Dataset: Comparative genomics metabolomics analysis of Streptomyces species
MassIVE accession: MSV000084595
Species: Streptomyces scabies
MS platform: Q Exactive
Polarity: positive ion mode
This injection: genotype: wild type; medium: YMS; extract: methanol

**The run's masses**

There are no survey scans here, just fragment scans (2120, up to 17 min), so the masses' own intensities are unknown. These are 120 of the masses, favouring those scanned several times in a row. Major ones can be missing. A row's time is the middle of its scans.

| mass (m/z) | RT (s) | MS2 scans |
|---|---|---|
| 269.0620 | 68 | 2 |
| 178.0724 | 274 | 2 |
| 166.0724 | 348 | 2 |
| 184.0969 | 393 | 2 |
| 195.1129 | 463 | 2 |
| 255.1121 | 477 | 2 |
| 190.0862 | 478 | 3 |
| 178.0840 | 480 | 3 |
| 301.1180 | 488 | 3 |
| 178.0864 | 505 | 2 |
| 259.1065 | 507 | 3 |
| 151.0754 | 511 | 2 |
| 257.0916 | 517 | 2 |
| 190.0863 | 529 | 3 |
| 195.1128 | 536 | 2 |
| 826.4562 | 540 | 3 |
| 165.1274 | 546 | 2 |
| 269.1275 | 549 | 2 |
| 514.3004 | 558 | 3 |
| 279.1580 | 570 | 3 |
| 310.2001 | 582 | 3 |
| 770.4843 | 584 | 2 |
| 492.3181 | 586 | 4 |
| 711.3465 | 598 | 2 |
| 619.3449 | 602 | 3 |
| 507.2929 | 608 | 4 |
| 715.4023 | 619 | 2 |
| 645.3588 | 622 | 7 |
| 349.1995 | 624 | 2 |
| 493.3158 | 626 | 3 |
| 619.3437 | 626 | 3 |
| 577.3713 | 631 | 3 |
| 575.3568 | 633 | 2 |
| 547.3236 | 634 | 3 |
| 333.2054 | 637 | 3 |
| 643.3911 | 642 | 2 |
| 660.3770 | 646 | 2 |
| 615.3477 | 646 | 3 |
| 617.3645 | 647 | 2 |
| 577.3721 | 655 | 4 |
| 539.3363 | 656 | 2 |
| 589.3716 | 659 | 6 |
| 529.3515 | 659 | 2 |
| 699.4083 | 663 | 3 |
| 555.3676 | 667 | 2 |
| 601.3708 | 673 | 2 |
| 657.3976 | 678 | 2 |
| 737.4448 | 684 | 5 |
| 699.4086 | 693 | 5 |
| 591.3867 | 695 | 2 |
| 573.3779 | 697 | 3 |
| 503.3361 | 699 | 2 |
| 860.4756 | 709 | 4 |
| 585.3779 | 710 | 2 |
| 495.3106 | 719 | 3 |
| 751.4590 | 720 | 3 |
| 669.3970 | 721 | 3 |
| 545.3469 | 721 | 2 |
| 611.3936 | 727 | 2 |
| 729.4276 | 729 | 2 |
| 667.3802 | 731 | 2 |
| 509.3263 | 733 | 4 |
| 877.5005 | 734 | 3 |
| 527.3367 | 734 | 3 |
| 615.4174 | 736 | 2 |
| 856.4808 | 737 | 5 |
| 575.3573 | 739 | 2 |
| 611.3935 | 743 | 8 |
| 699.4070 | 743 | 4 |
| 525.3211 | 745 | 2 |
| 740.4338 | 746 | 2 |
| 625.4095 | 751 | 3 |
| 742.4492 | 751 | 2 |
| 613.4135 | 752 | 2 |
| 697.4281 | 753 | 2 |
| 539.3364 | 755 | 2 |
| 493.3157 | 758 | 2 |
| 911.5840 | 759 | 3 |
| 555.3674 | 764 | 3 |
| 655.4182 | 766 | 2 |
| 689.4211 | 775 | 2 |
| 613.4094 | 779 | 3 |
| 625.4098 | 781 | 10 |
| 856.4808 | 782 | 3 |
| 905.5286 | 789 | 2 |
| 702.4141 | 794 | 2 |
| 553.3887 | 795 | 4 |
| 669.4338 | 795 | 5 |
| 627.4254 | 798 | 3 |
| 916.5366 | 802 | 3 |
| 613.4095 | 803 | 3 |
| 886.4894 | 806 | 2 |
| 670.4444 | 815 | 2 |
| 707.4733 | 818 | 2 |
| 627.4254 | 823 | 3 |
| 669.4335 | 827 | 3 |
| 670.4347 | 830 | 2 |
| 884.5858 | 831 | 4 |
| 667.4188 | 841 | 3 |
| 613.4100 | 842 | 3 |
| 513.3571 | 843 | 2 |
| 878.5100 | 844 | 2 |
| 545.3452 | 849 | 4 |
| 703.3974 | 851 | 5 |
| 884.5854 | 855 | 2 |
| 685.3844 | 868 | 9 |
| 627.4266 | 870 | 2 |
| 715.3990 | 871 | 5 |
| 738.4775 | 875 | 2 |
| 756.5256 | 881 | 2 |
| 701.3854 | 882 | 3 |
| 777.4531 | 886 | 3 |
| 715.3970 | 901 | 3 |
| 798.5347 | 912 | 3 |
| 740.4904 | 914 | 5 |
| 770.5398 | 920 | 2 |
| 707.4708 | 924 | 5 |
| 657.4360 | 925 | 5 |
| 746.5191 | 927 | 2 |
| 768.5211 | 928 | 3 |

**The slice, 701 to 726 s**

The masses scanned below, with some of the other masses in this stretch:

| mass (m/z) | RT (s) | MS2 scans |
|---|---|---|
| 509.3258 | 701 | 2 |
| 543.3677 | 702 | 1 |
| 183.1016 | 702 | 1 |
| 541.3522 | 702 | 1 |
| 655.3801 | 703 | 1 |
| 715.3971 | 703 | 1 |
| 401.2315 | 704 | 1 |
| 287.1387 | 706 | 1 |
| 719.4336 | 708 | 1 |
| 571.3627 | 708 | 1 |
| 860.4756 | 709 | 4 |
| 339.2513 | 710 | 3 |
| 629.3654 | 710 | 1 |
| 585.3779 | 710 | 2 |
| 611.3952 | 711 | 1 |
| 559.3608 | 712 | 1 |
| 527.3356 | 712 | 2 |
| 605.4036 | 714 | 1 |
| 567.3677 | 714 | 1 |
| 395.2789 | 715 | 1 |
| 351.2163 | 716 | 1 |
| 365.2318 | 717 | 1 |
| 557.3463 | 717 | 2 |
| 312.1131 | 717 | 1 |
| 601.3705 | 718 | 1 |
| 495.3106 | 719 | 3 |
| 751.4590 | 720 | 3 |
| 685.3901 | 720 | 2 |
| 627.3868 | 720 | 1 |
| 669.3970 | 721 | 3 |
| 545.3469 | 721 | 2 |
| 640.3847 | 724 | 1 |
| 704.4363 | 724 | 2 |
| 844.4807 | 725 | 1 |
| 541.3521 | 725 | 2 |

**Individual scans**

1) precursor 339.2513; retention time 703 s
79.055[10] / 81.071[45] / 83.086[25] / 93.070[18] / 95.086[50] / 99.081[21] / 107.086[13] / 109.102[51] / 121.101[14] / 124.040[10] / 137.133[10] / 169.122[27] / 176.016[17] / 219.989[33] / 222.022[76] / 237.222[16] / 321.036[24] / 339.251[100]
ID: Low-mass fragments fit 169.122 C10H17O2+, 137.133 C10H17+, 124.040 C6H6NO2+, 121.101 C9H13+, 109.102 C8H13+, 107.086 C8H11+, 99.081 C6H11O+, 95.086 C7H11+, 93.070 C7H9+, 83.086 C6H11+, 79.055 C6H7+. Formula: undetermined. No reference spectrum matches.

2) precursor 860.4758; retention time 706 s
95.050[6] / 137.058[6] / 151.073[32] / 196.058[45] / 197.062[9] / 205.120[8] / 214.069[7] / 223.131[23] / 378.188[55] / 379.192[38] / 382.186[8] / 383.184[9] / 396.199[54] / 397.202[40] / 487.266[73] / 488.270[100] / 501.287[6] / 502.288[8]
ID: Ion C44H71NNaO14+, likely [M+Na]+ of C44H71NO14; structure open.
Assigned peaks: m/z 95.050 C6H7O+; m/z 137.058 C6H10NaO2+; m/z 151.073 C7H12NaO2+; m/z 196.058 C7H11NNaO4+; m/z 205.120 C11H18NaO2+; m/z 214.069 C7H13NNaO5+; m/z 223.131 C11H20NaO3+; m/z 382.186 C19H28NO7+; m/z 383.184 C21H28NaO5+; m/z 396.199 C18H31NNaO7+; m/z 397.202 C24H29O5+; m/z 488.270 C20H42NO12+; m/z 501.287 C29H41O7+; m/z 502.288 C21H44NO12+
Structure candidates for C44H71NO14 [M+Na]+, most likely first: 0.27 Concanamycin E, CC=CC1OC(O)(C(C)C(O)C(C)C2OC(=O)C(OC)=CC(C)=CC(C)C(O)CC(O)C(C)CC(C)=CC=CC2OC)CC(OC2CC(O)C(OC(N)=O)C(C)O2)C1C; 0.10 CC=CC1OC(O)(C(C)C(O)C(C)C2OC(=O)C(OC)=CC(C)=CC(C)C(O)C(C)C(O)C(C)CC(C)=CC=CC2O)CC(OC2CC(O)C(OC(N)=O)C(C)O2)C1C; 0.03 CC=CC1OC(O)(C(C)C(O)C(C)C2OC(=O)C(O)=CC(C)=CC(C)C(O)C(C)C(O)C(C)CC(C)=CC=CC2OC)CC(OC2CC(O)C(OC(N)=O)C(C)O2)C1C; 0.60 something else

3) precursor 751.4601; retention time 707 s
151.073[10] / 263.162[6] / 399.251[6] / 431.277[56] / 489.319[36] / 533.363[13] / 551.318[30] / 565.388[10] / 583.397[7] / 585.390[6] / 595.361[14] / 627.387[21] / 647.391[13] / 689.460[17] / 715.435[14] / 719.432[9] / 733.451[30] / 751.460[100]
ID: Ion formula probably C39H68NaO12+.
Assigned peaks: m/z 151.073 C7H12NaO2+; m/z 263.162 C14H24NaO3+; m/z 399.251 C23H36NaO4+; m/z 431.277 C24H40NaO5+; m/z 489.319 C27H46NaO6+; m/z 583.397 C34H56NaO6+; m/z 689.460 C38H66NaO9+ (CH2O3 lost); m/z 733.451 C39H66NaO11+ (H2O lost); m/z 751.460 C39H68NaO12+ precursor
Structure candidates for C39H68O12 [M+Na]+, most likely first: 0.10 CCC1(C2OC(C3OC(CO)(OCCOC)C(C)CC3C)CC2C)CCC(C2(C)CCC3(CC(O)C(C)C(C(C)C(OC)C(C)C(=O)O)O3)O2)O1; 0.90 something else

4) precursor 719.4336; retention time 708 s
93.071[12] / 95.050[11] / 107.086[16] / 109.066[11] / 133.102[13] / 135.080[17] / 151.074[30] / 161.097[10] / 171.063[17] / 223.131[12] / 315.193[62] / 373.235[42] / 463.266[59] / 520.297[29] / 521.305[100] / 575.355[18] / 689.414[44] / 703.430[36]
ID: Low-mass fragments fit 135.080 C9H11O+, 133.102 C10H13+, 95.050 C6H7O+. Formula: undetermined. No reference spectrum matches.

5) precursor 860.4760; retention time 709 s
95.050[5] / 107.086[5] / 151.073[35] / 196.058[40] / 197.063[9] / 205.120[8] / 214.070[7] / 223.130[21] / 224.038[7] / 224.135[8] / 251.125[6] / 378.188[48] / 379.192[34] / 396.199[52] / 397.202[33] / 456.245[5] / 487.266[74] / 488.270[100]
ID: Ion C44H71NNaO14+, likely [M+Na]+ of C44H71NO14; structure open.
Assigned peaks: m/z 95.050 C6H7O+; m/z 107.086 C8H11+; m/z 151.073 C7H12NaO2+; m/z 196.058 C7H11NNaO4+; m/z 205.120 C11H18NaO2+; m/z 214.070 C7H13NNaO5+; m/z 223.130 C11H20NaO3+; m/z 224.038 C4H11NNaO8+; m/z 251.125 C12H20NaO4+; m/z 379.192 C24H27O4+; m/z 396.199 C18H31NNaO7+; m/z 397.202 C24H29O5+; m/z 456.245 C19H38NO11+; m/z 487.266 C26H40NaO7+; m/z 488.270 C20H42NO12+
Structure candidates for C44H71NO14 [M+Na]+, most likely first: 0.27 Concanamycin E, CC=CC1OC(O)(C(C)C(O)C(C)C2OC(=O)C(OC)=CC(C)=CC(C)C(O)CC(O)C(C)CC(C)=CC=CC2OC)CC(OC2CC(O)C(OC(N)=O)C(C)O2)C1C; 0.10 CC=CC1OC(O)(C(C)C(O)C(C)C2OC(=O)C(OC)=CC(C)=CC(C)C(O)C(C)C(O)C(C)CC(C)=CC=CC2O)CC(OC2CC(O)C(OC(N)=O)C(C)O2)C1C; 0.03 CC=CC1OC(O)(C(C)C(O)C(C)C2OC(=O)C(O)=CC(C)=CC(C)C(O)C(C)C(O)C(C)CC(C)=CC=CC2OC)CC(OC2CC(O)C(OC(N)=O)C(C)O2)C1C; 0.60 something else

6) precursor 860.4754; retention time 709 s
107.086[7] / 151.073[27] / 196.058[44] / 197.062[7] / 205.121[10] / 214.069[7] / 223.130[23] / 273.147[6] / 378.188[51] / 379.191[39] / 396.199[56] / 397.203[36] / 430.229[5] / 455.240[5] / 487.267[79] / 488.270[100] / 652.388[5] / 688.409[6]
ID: Ion C44H71NNaO14+, likely [M+Na]+ of C44H71NO14; structure open.
Assigned peaks: m/z 107.086 C8H11+; m/z 151.073 C7H12NaO2+; m/z 196.058 C7H11NNaO4+; m/z 205.121 C11H18NaO2+; m/z 214.069 C7H13NNaO5+; m/z 223.130 C11H20NaO3+; m/z 273.147 C15H22NaO3+; m/z 378.188 C18H29NNaO6+; m/z 379.191 C24H27O4+; m/z 396.199 C18H31NNaO7+; m/z 397.203 C24H29O5+; m/z 430.229 C17H36NO11+; m/z 487.267 C26H40NaO7+; m/z 488.270 C20H42NO12+; m/z 652.388 C29H59NNaO13+
Structure candidates for C44H71NO14 [M+Na]+, most likely first: 0.27 Concanamycin E, CC=CC1OC(O)(C(C)C(O)C(C)C2OC(=O)C(OC)=CC(C)=CC(C)C(O)CC(O)C(C)CC(C)=CC=CC2OC)CC(OC2CC(O)C(OC(N)=O)C(C)O2)C1C; 0.10 CC=CC1OC(O)(C(C)C(O)C(C)C2OC(=O)C(OC)=CC(C)=CC(C)C(O)C(C)C(O)C(C)CC(C)=CC=CC2O)CC(OC2CC(O)C(OC(N)=O)C(C)O2)C1C; 0.03 CC=CC1OC(O)(C(C)C(O)C(C)C2OC(=O)C(O)=CC(C)=CC(C)C(O)C(C)C(O)C(C)CC(C)=CC=CC2OC)CC(OC2CC(O)C(OC(N)=O)C(C)O2)C1C; 0.60 something else

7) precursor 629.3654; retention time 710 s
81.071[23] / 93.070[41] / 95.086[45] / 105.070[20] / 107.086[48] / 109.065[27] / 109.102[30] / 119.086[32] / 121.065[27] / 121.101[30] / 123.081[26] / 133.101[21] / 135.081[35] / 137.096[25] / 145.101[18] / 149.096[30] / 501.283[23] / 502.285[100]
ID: Low-mass fragments fit 149.096 C10H13O+, 145.101 C11H13+, 137.096 C9H13O+, 135.081 C9H11O+, 133.101 C10H13+, 123.081 C8H11O+, 121.101 C9H13+, 121.065 C8H9O+, 119.086 C9H11+, 109.102 C8H13+, 109.065 C7H9O+, 107.086 C8H11+, 105.070 C8H9+, 95.086 C7H11+, 93.070 C7H9+. Formula: undetermined. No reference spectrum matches.

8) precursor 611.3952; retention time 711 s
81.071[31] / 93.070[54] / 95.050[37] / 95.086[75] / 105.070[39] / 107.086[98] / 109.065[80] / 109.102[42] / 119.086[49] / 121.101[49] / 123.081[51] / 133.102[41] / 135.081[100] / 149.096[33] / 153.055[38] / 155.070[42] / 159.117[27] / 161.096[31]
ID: Low-mass fragments fit 159.117 C12H15+, 155.070 C8H11O3+, 153.055 C8H9O3+, 149.096 C10H13O+, 135.081 C9H11O+, 133.102 C10H13+, 123.081 C8H11O+, 121.101 C9H13+, 119.086 C9H11+, 109.102 C8H13+, 109.065 C7H9O+, 107.086 C8H11+, 105.070 C8H9+, 95.086 C7H11+, 95.050 C6H7O+, 93.070 C7H9+. Ranked ion formulas (unconfirmed): C37H55O7+ 0.27. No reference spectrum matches. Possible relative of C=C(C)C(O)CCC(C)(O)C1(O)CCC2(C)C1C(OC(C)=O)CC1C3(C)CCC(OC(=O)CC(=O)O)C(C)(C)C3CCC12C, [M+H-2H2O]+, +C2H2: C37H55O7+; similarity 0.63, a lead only.

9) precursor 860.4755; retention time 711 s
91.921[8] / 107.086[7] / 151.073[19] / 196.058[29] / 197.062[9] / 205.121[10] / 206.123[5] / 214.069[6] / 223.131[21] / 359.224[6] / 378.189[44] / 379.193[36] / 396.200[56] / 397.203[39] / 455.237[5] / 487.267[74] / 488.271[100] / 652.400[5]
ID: Ion C44H71NNaO14+, likely [M+Na]+ of C44H71NO14; structure open.
Assigned peaks: m/z 107.086 C8H11+; m/z 151.073 C7H12NaO2+; m/z 196.058 C7H11NNaO4+; m/z 205.121 C11H18NaO2+; m/z 214.069 C7H13NNaO5+; m/z 223.131 C11H20NaO3+; m/z 378.189 C18H29NNaO6+; m/z 396.200 C18H31NNaO7+; m/z 397.203 C24H29O5+; m/z 455.237 C34H31O+; m/z 487.267 C26H40NaO7+; m/z 488.271 C20H42NO12+
Structure candidates for C44H71NO14 [M+Na]+, most likely first: 0.27 Concanamycin E, CC=CC1OC(O)(C(C)C(O)C(C)C2OC(=O)C(OC)=CC(C)=CC(C)C(O)CC(O)C(C)CC(C)=CC=CC2OC)CC(OC2CC(O)C(OC(N)=O)C(C)O2)C1C; 0.10 CC=CC1OC(O)(C(C)C(O)C(C)C2OC(=O)C(OC)=CC(C)=CC(C)C(O)C(C)C(O)C(C)CC(C)=CC=CC2O)CC(OC2CC(O)C(OC(N)=O)C(C)O2)C1C; 0.03 CC=CC1OC(O)(C(C)C(O)C(C)C2OC(=O)C(O)=CC(C)=CC(C)C(O)C(C)C(O)C(C)CC(C)=CC=CC2OC)CC(OC2CC(O)C(OC(N)=O)C(C)O2)C1C; 0.60 something else

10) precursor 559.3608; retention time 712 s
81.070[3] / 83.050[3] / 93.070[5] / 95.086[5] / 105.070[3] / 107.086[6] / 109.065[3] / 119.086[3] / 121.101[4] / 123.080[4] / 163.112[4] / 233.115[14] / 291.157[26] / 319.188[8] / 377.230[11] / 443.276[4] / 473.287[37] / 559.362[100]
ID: Low-mass fragments fit 163.112 C11H15O+, 123.080 C8H11O+, 121.101 C9H13+, 119.086 C9H11+, 109.065 C7H9O+, 107.086 C8H11+, 105.070 C8H9+, 95.086 C7H11+, 93.070 C7H9+, 83.050 C5H7O+, 81.070 C6H9+. Ranked ion formulas (unconfirmed): C31H52NaO7+ 0.33. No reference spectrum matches.

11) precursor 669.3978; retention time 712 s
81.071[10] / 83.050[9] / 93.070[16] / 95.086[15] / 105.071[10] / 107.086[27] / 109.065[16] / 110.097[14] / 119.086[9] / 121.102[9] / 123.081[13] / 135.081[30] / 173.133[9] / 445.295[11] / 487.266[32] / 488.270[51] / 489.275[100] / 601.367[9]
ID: Low-mass fragments fit 173.133 C13H17+, 135.081 C9H11O+, 121.102 C9H13+, 119.086 C9H11+, 110.097 C7H12N+, 109.065 C7H9O+, 107.086 C8H11+, 93.070 C7H9+, 83.050 C5H7O+. Formula: undetermined. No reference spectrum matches.

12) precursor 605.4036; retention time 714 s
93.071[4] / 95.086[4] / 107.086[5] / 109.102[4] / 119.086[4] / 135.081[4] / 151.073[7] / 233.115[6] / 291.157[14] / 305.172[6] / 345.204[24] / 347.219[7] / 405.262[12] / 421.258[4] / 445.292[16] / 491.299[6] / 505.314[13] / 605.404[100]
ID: Ion C33H58NaO8+, likely [M+Na]+ of C33H58O8; structure open.
Assigned peaks: m/z 93.071 C7H9+; m/z 95.086 C7H11+; m/z 107.086 C8H11+; m/z 109.102 C8H13+; m/z 119.086 C9H11+; m/z 135.081 C9H11O+; m/z 151.073 C7H12NaO2+; m/z 233.115 C12H18NaO3+; m/z 291.157 C15H24NaO4+; m/z 345.204 C19H30NaO4+; m/z 405.262 C22H38NaO5+; m/z 421.258 C22H38NaO6+; m/z 445.292 C25H42NaO5+; m/z 491.299 C26H44NaO7+; m/z 505.314 C27H46NaO7+; m/z 605.404 C33H58NaO8+ precursor

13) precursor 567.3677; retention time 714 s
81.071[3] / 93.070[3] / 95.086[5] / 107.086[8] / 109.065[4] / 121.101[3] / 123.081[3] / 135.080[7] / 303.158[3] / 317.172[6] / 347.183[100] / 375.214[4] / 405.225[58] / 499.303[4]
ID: The ion is C35H51O6+. Another ion of the same compound would help confirm this.

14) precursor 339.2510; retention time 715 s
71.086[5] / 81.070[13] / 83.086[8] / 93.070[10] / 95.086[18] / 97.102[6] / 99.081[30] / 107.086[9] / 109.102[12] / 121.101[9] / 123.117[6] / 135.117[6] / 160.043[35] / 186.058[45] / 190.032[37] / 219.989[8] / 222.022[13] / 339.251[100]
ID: Low-mass fragments fit 135.117 C10H15+, 123.117 C9H15+, 121.101 C9H13+, 109.102 C8H13+, 107.086 C8H11+, 99.081 C6H11O+, 97.102 C7H13+, 95.086 C7H11+, 93.070 C7H9+, 83.086 C6H11+, 81.070 C6H9+. Formula: undetermined. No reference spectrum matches.

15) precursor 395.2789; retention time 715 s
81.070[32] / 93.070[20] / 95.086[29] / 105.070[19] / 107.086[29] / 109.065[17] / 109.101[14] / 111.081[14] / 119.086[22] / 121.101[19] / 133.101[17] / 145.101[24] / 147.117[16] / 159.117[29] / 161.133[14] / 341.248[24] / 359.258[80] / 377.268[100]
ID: Ion formula probably C23H39O5+.
Assigned peaks: m/z 81.070 C6H9+; m/z 93.070 C7H9+; m/z 95.086 C7H11+; m/z 105.070 C8H9+; m/z 107.086 C8H11+; m/z 109.065 C7H9O+; m/z 109.101 C8H13+; m/z 111.081 C7H11O+; m/z 119.086 C9H11+; m/z 121.101 C9H13+; m/z 133.101 C10H13+; m/z 145.101 C11H13+; m/z 147.117 C11H15+; m/z 159.117 C12H15+; m/z 161.133 C12H17+; m/z 341.248 C23H33O2+ (3 H2O lost); m/z 359.258 C23H35O3+ (2 H2O lost); m/z 377.268 C23H37O4+ (H2O lost)

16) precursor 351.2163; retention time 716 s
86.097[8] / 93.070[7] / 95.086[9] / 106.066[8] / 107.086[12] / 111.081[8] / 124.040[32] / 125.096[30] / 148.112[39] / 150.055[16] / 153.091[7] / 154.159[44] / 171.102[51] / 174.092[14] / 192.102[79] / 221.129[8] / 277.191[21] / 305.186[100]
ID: Low-mass fragments fit 171.102 C9H15O3+, 154.159 C10H20N+, 148.112 C10H14N+, 125.096 C8H13O+, 124.040 C6H6NO2+, 111.081 C7H11O+, 107.086 C8H11+, 106.066 C7H8N+, 95.086 C7H11+, 93.070 C7H9+, 86.097 C5H12N+. Formula: undetermined. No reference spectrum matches.

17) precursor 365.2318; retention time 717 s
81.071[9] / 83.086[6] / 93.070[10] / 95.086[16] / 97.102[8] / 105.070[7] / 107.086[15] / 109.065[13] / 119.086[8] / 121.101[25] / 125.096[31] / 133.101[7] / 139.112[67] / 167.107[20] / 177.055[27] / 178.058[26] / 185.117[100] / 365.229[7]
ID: Ion formula probably C21H33O5+. A better scan would help confirm this.
Assigned peaks: m/z 81.071 C6H9+; m/z 83.086 C6H11+; m/z 93.070 C7H9+; m/z 95.086 C7H11+; m/z 97.102 C7H13+; m/z 105.070 C8H9+; m/z 107.086 C8H11+; m/z 109.065 C7H9O+; m/z 119.086 C9H11+; m/z 121.101 C9H13+; m/z 125.096 C8H13O+; m/z 133.101 C10H13+; m/z 139.112 C9H15O+; m/z 167.107 C10H15O2+; m/z 177.055 C10H9O3+; m/z 185.117 C10H17O3+; m/z 365.229 C21H33O5+ precursor

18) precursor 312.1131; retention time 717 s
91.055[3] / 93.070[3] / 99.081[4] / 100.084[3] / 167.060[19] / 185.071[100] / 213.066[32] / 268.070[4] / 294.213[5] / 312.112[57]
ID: Ion C20H14N3O+, likely [M+H]+ of C20H13N3O; structure open.
Assigned peaks: m/z 167.060 C11H7N2+; m/z 185.071 C11H9N2O+; m/z 312.112 C20H14N3O+ precursor
Structure candidates for C20H13N3O [M+H]+, most likely first: 0.16 (1H-Indol-3-yl)(9H-pyrido[3,4-b]indol-1-yl)methanone, O=C(c1c[nH]c2ccccc12)c1nccc2c1[nH]c1ccccc12; 0.10 Marinoquinoline F, O=C(c1c[nH]c2ccccc12)c1nc2ccccc2c2cc[nH]c12; 0.74 something else

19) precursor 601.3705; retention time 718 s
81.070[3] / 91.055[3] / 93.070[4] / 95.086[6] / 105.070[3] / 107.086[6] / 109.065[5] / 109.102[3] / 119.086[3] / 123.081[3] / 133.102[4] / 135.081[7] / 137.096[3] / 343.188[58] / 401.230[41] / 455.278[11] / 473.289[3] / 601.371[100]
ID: Low-mass fragments fit 137.096 C9H13O+, 135.081 C9H11O+, 133.102 C10H13+, 123.081 C8H11O+, 119.086 C9H11+, 109.102 C8H13+, 109.065 C7H9O+, 107.086 C8H11+, 95.086 C7H11+, 93.070 C7H9+, 81.070 C6H9+. Ranked ion formulas (unconfirmed): C28H58O11P+ 0.25; C33H54NaO8+ 0.23. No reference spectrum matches.

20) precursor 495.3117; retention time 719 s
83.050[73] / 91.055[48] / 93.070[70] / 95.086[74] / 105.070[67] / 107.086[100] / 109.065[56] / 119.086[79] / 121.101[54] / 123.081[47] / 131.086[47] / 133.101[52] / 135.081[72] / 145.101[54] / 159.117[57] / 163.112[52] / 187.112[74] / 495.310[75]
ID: Ion formula probably C31H43O5+.
Assigned peaks: m/z 83.050 C5H7O+; m/z 91.055 C7H7+; m/z 93.070 C7H9+; m/z 95.086 C7H11+; m/z 105.070 C8H9+; m/z 107.086 C8H11+; m/z 109.065 C7H9O+; m/z 119.086 C9H11+; m/z 121.101 C9H13+; m/z 123.081 C8H11O+; m/z 131.086 C10H11+; m/z 133.101 C10H13+; m/z 135.081 C9H11O+; m/z 145.101 C11H13+; m/z 159.117 C12H15+; m/z 163.112 C11H15O+; m/z 187.112 C13H15O+; m/z 495.310 C31H43O5+ precursor

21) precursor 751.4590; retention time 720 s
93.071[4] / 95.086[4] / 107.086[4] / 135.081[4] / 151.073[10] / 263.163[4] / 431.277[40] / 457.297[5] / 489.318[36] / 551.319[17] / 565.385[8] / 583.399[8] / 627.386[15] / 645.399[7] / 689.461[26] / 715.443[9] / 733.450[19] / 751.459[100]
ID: Ion formula probably C39H68NaO12+.
Assigned peaks: m/z 93.071 C7H9+; m/z 95.086 C7H11+; m/z 107.086 C8H11+; m/z 135.081 C9H11O+; m/z 151.073 C7H12NaO2+; m/z 263.163 C14H24NaO3+; m/z 431.277 C24H40NaO5+; m/z 489.318 C27H46NaO6+; m/z 551.319 C28H48NaO9+; m/z 689.461 C38H66NaO9+ (CH2O3 lost); m/z 733.450 C39H66NaO11+ (H2O lost); m/z 751.459 C39H68NaO12+ precursor
Structure candidates for C39H68O12 [M+Na]+, most likely first: 0.10 CCC1(C2OC(C3OC(CO)(OCCOC)C(C)CC3C)CC2C)CCC(C2(C)CCC3(CC(O)C(C)C(C(C)C(OC)C(C)C(=O)O)O3)O2)O1; 0.90 something else

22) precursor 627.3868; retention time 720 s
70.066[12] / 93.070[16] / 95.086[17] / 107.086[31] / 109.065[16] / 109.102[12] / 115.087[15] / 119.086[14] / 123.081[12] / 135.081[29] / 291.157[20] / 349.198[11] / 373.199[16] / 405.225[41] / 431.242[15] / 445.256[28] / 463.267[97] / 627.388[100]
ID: Low-mass fragments fit 135.081 C9H11O+, 123.081 C8H11O+, 119.086 C9H11+, 115.087 C5H11N2O+, 109.102 C8H13+, 109.065 C7H9O+, 107.086 C8H11+, 95.086 C7H11+, 93.070 C7H9+. Formula: undetermined. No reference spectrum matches.

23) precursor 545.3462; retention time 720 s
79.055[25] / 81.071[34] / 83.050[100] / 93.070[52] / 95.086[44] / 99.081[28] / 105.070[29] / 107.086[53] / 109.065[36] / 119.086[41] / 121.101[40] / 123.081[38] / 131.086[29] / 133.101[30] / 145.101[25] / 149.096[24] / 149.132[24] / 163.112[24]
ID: The ion is C32H49O7+.
Assigned peaks: m/z 79.055 C6H7+; m/z 81.071 C6H9+; m/z 83.050 C5H7O+; m/z 93.070 C7H9+; m/z 95.086 C7H11+; m/z 99.081 C6H11O+; m/z 105.070 C8H9+; m/z 107.086 C8H11+; m/z 109.065 C7H9O+; m/z 119.086 C9H11+; m/z 121.101 C9H13+; m/z 123.081 C8H11O+; m/z 131.086 C10H11+; m/z 133.101 C10H13+; m/z 145.101 C11H13+; m/z 149.096 C10H13O+; m/z 149.132 C11H17+; m/z 163.112 C11H15O+

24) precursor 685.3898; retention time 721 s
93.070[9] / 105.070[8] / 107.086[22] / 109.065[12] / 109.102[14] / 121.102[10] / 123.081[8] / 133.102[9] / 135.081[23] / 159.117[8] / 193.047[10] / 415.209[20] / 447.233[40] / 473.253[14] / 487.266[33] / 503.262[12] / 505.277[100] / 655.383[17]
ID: Ion C37H58NaO10+, likely [M+Na]+ of C37H58O10; structure open. A better scan would help confirm this.
Assigned peaks: m/z 93.070 C7H9+; m/z 105.070 C8H9+; m/z 107.086 C8H11+; m/z 109.065 C7H9O+; m/z 109.102 C8H13+; m/z 121.102 C9H13+; m/z 123.081 C8H11O+; m/z 133.102 C10H13+; m/z 135.081 C9H11O+; m/z 159.117 C12H15+; m/z 193.047 C8H10NaO4+; m/z 415.209 C22H32NaO6+; m/z 473.253 C25H38NaO7+; m/z 487.266 C26H40NaO7+; m/z 503.262 C26H40NaO8+; m/z 505.277 C26H42NaO8+; m/z 655.383 C36H56NaO9+ (CH2O lost)

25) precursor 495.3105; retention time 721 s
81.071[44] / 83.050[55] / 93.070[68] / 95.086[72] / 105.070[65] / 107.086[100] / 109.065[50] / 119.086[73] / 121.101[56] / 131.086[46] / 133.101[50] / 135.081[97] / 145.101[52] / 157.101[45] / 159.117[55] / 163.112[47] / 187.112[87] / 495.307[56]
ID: Ranked ion formulas (unconfirmed): C31H43O5+ 0.87. Assuming C31H43O5+: fragments: 187.112 C13H15O+, 163.112 C11H15O+, 159.117 C12H15+, 157.101 C12H13+, 145.101 C11H13+, 135.081 C9H11O+, 133.101 C10H13+, 131.086 C10H11+, 121.101 C9H13+, 119.086 C9H11+, 109.065 C7H9O+, 107.086 C8H11+, 105.070 C8H9+, 95.086 C7H11+, 93.070 C7H9+, 83.050 C5H7O+, 81.071 C6H9+. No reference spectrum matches.

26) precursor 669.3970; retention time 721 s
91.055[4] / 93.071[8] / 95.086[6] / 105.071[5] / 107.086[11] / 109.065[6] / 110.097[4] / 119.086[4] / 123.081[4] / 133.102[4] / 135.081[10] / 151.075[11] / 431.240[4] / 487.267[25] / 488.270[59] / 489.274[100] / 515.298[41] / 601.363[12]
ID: Low-mass fragments fit 135.081 C9H11O+, 109.065 C7H9O+, 107.086 C8H11+, 95.086 C7H11+. Formula: undetermined. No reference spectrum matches.

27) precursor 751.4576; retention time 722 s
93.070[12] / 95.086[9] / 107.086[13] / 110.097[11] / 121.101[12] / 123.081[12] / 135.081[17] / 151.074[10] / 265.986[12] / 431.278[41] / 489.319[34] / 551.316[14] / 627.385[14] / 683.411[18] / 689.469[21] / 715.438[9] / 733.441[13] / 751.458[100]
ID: Losses from the precursor: 2 H2O to 715.438. Low-mass fragments fit 135.081 C9H11O+, 123.081 C8H11O+, 121.101 C9H13+, 110.097 C7H12N+, 107.086 C8H11+, 95.086 C7H11+, 93.070 C7H9+. Formula: undetermined. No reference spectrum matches.

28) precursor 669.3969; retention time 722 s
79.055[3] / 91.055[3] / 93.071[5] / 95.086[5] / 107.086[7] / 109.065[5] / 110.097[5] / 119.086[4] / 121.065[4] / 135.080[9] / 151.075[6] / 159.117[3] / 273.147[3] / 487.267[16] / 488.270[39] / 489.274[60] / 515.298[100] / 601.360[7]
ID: Low-mass fragments fit 135.080 C9H11O+, 109.065 C7H9O+. Formula: undetermined. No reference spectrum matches.

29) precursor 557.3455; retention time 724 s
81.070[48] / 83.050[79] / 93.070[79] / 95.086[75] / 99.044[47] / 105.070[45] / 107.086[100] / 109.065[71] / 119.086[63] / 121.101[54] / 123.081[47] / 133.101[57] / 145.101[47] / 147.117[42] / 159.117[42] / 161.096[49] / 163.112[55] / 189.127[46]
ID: The ion is C33H49O7+.
Assigned peaks: m/z 81.070 C6H9+; m/z 83.050 C5H7O+; m/z 93.070 C7H9+; m/z 95.086 C7H11+; m/z 99.044 C5H7O2+; m/z 105.070 C8H9+; m/z 107.086 C8H11+; m/z 109.065 C7H9O+; m/z 119.086 C9H11+; m/z 121.101 C9H13+; m/z 123.081 C8H11O+; m/z 133.101 C10H13+; m/z 145.101 C11H13+; m/z 147.117 C11H15+; m/z 159.117 C12H15+; m/z 161.096 C11H13O+; m/z 163.112 C11H15O+; m/z 189.127 C13H17O+

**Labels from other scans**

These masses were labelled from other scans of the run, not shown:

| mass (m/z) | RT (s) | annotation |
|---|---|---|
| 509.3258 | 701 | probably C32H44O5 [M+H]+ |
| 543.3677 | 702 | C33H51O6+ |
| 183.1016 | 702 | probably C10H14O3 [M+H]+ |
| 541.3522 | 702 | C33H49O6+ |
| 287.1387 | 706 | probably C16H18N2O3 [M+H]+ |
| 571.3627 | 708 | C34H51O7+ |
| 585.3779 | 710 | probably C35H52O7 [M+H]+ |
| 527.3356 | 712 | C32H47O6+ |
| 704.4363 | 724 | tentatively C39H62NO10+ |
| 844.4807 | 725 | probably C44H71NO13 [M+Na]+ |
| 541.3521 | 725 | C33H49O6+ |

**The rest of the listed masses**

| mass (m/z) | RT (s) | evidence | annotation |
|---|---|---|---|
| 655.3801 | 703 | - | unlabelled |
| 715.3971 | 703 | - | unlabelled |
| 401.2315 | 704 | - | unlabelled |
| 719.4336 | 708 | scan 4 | unlabelled |
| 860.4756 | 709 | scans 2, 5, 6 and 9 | probably C44H71NO14 [M+Na]+ |
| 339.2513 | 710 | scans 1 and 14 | unlabelled |
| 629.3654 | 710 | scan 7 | unlabelled |
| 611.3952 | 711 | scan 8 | unlabelled |
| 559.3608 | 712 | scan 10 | unlabelled |
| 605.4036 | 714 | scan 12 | probably C33H58O8 [M+Na]+ |
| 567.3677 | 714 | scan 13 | probably C35H51O6+ |
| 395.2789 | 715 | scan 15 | tentatively C23H39O5+ |
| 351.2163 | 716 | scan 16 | unlabelled |
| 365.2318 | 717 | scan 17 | tentatively C21H33O5+ |
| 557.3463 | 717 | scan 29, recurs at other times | C33H49O7+ (perhaps background, or a peak's tail) |
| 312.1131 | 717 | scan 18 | probably C20H13N3O [M+H]+ |
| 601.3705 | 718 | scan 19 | unlabelled |
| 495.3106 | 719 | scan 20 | tentatively C31H43O5+ |
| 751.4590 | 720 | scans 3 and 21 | tentatively C39H68NaO12+ |
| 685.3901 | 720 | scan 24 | probably C37H58O10 [M+Na]+ |
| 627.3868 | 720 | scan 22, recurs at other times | unlabelled (perhaps background, or a peak's tail) |
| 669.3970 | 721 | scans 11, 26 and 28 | unlabelled |
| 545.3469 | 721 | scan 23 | C32H49O7+ |
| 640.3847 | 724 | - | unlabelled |